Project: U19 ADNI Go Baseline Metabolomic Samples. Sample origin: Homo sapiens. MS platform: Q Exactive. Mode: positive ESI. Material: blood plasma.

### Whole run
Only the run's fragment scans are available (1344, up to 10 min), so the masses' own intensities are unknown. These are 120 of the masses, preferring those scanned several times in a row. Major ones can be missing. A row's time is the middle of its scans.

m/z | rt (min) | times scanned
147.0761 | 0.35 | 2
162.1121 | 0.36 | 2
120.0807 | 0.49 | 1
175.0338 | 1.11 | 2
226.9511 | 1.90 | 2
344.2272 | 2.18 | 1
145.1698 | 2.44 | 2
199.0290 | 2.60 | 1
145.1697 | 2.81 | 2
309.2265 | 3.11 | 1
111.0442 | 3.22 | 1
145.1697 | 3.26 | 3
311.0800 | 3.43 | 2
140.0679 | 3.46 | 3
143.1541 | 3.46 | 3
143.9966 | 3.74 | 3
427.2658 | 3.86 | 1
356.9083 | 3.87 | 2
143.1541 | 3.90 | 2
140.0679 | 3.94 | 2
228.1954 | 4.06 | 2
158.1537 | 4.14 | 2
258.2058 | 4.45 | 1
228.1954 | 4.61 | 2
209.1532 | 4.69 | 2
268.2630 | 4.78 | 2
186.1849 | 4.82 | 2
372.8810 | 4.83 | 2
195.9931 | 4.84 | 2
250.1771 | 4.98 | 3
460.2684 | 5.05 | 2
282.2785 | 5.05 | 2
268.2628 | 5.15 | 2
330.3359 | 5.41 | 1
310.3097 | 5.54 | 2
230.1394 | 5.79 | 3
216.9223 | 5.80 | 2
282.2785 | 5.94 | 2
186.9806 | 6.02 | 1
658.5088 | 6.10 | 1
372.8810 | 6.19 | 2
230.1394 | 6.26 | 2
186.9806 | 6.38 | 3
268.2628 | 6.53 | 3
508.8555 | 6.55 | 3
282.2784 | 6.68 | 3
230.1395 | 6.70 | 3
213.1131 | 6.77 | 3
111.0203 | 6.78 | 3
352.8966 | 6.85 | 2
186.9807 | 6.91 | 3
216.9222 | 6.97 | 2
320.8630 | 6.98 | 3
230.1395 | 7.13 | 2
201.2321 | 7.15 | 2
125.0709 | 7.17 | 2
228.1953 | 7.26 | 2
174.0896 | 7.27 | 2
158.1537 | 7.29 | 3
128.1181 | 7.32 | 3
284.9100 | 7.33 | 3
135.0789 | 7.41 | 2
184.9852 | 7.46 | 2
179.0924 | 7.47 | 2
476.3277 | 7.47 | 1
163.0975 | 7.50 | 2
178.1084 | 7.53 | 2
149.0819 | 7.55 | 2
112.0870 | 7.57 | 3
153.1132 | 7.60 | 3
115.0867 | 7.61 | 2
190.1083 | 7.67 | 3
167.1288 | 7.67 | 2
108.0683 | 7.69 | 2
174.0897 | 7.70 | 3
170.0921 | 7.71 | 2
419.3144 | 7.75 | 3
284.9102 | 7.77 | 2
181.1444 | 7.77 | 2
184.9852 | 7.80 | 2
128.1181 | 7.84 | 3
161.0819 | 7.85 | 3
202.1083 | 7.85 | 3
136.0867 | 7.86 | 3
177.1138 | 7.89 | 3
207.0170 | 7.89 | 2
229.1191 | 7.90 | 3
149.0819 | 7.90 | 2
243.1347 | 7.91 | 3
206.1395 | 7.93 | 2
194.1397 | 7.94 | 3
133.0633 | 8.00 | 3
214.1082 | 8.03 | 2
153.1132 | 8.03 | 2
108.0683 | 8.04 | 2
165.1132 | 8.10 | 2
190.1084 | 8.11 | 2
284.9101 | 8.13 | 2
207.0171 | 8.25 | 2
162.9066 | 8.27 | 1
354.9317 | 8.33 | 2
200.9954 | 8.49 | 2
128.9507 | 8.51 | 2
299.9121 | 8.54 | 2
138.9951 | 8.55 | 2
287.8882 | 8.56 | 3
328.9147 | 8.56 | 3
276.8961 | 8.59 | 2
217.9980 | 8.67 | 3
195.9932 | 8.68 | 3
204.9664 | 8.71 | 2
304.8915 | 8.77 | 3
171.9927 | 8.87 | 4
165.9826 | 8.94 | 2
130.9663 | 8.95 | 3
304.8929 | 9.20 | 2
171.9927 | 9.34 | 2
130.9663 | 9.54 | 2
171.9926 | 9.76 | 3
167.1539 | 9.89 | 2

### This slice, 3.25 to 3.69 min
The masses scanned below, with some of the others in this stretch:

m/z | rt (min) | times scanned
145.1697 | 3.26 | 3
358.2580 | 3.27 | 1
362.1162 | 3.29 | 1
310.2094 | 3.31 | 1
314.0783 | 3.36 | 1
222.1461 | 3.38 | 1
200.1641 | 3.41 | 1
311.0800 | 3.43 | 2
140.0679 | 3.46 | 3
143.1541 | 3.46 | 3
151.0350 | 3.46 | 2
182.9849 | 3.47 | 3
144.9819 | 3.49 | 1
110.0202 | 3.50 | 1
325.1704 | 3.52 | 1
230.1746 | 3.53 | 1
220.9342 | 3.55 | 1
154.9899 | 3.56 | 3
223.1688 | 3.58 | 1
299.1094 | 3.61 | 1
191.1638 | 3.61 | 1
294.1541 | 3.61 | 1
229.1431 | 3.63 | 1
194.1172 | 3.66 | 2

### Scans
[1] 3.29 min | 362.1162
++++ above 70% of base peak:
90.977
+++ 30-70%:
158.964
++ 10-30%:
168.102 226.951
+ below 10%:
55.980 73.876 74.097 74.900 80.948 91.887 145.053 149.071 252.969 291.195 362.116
Composition C17H20N3O4S+; not identified further. Another ion of the same compound would help confirm this. Some main peaks are unassigned, so the spectrum may be mixed.

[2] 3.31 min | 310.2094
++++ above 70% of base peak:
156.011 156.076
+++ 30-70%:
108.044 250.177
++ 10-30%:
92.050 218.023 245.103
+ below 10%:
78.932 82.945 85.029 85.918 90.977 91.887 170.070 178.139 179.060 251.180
Small ions: 108.044 C6H6NO+, 92.050 C6H6N+, 85.029 C4H5O2+. Formula: undetermined. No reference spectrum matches.

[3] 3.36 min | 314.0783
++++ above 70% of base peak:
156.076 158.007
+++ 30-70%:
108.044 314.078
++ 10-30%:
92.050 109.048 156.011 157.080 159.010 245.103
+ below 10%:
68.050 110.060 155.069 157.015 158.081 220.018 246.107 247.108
Small ions: 156.076 C6H10N3O2+, 108.044 C6H6NO+, 92.050 C6H6N+. Formula: undetermined. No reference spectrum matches.

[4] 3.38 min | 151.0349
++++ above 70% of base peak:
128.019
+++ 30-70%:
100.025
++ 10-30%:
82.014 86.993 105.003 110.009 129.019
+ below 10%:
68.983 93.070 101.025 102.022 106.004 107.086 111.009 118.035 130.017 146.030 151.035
Likely magnesium adduct ion: MgC5H7N2O2+. (p = 0.79)

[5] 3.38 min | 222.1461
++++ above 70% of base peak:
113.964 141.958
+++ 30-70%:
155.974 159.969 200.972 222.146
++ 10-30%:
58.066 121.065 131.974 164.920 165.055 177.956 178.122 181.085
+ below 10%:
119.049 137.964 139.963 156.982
Likely inorganic or metal-containing ion. (p = 0.80)

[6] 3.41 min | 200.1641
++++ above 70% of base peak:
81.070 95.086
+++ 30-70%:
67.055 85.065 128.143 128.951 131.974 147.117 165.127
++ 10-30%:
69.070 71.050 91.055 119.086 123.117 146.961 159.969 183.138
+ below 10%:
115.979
Composition C11H22NO2+; not identified further. This scan alone may not settle the call. (p = 0.94).
Peaks: 67.055: C5H7+; 69.070: C5H9+; 71.050: C4H7O+; 81.070: C6H9+; 85.065: C5H9O+; 91.055: C7H7+; 95.086: C7H11+; 119.086: C9H11+; 123.117: C9H15+ (C2H7NO2 lost); 147.117: C11H15+ (2 H2O + NH3 lost); 165.127: C11H17O+ (H2O + NH3 lost); 183.138: C11H19O2+ (NH3 lost)

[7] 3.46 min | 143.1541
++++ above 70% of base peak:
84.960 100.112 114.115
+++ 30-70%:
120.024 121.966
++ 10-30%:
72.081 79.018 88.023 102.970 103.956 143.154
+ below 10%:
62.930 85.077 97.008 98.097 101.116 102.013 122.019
Ion C8H19N2+, likely [M+H]+ of C8H18N2; structure open. Some main peaks are unassigned, so the spectrum may be mixed.

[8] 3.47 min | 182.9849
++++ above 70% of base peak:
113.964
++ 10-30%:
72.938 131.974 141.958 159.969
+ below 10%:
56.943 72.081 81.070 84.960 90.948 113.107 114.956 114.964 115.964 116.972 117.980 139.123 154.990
Likely inorganic or metal-containing ion. (p = 0.80)

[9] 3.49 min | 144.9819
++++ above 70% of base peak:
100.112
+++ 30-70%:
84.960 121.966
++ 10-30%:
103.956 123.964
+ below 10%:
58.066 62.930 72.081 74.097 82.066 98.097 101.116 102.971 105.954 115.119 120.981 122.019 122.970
Likely inorganic or metal-containing ion. (p = 0.80)

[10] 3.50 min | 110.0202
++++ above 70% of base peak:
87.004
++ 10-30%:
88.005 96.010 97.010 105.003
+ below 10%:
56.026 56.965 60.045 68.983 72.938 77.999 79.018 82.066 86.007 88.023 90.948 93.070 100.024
Likely inorganic or metal-containing ion. (p = 0.91)

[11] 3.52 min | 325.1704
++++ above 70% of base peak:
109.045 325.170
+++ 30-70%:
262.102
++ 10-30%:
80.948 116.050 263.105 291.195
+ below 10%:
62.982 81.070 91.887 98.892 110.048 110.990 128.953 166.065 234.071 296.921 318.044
Likely Citalopram, CN(C)CCCC1(c2ccc(F)cc2)OCc2cc(C#N)ccc21 (C20H21FN2O, [M+H]+). (p = 0.73). Class: Benzene and substituted derivatives.
Structure candidates for C20H21FN2O [M+H]+, most likely first: Citalopram, CN(C)CCCC1(c2ccc(F)cc2)OCc2cc(C#N)ccc21, p=0.73; [C-]#[N+]c1ccc2c(c1)COC2(CCCN(C)C)c1ccc(F)cc1 (in silico), p=0.03; something else, p=0.24
Peaks: 81.070: C6H9+; 109.045: C7H6F+ fluorobenzyl; 116.050: C8H6N+; 166.065: C12H8N+; 262.102: C18H13FN+; 325.170: C20H22FN2O+ precursor

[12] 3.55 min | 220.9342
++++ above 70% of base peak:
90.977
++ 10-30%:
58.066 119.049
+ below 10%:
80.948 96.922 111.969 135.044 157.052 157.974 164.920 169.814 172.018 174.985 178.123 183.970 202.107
Likely inorganic or metal-containing ion. This scan alone may not settle the call. (p = 0.78)

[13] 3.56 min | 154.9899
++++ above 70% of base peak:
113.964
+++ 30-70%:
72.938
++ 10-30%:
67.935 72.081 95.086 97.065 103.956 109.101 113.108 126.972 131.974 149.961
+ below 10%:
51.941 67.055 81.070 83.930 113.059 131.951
Likely iron adduct ion: FeC4H7N2O+. (p = 0.97)

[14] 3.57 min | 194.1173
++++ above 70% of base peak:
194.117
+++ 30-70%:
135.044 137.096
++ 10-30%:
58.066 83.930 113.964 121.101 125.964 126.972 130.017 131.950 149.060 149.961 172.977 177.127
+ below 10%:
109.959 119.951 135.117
Ion C11H16NO2+, likely [M+H]+ of C11H15NO2; structure open.

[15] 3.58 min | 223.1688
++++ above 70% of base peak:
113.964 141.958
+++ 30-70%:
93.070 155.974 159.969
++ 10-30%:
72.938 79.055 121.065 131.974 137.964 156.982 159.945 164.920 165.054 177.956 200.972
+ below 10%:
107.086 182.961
Ion C14H23O2+, likely [M+H]+ of C14H22O2; structure open. Some main peaks are unassigned, so the spectrum may be mixed.

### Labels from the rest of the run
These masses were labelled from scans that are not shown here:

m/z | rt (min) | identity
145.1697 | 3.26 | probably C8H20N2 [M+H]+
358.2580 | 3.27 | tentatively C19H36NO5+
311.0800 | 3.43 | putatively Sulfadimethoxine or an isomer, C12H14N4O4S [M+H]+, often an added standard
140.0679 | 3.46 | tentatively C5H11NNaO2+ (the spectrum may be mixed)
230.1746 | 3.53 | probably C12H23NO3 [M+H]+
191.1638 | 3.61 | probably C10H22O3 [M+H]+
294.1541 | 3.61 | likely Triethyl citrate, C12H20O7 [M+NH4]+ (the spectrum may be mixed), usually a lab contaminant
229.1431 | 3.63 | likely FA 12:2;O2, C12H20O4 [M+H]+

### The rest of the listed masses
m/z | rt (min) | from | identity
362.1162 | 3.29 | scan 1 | probably C17H20N3O4S+ (the spectrum may be mixed)
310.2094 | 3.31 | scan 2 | unlabelled
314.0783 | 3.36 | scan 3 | unlabelled
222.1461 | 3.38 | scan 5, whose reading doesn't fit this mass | unlabelled
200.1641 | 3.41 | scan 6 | probably C11H22NO2+
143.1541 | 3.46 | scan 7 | probably C8H18N2 [M+H]+ (the spectrum may be mixed)
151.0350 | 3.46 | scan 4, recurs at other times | probably a magnesium adduct ion (perhaps background, or a peak's tail)
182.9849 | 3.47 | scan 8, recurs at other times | probably an inorganic or metal-containing ion (perhaps background, or a peak's tail)
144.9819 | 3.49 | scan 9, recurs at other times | probably an inorganic or metal-containing ion (perhaps background, or a peak's tail)
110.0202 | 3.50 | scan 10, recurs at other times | probably an inorganic or metal-containing ion (perhaps background, or a peak's tail)
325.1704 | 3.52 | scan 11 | likely Citalopram, C20H21FN2O [M+H]+
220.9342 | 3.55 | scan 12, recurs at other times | probably an inorganic or metal-containing ion (perhaps background, or a peak's tail)
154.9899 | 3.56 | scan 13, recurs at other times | probably an iron adduct ion (perhaps background, or a peak's tail)
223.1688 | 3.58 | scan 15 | probably C14H22O2 [M+H]+ (the spectrum may be mixed)
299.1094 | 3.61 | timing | probably [M+Na]+ of the molecule that gives 294.1541 (likely Triethyl citrate), usually a lab contaminant
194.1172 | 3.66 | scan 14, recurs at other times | probably C11H15NO2 [M+H]+ (perhaps background, or a peak's tail)

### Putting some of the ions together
- At 3.61 min, 2 masses probably come from one molecule, likely Triethyl citrate (C12H20O7), usually a lab contaminant: 294.1541 [M+NH4]+ and 299.1094 [M+Na]+.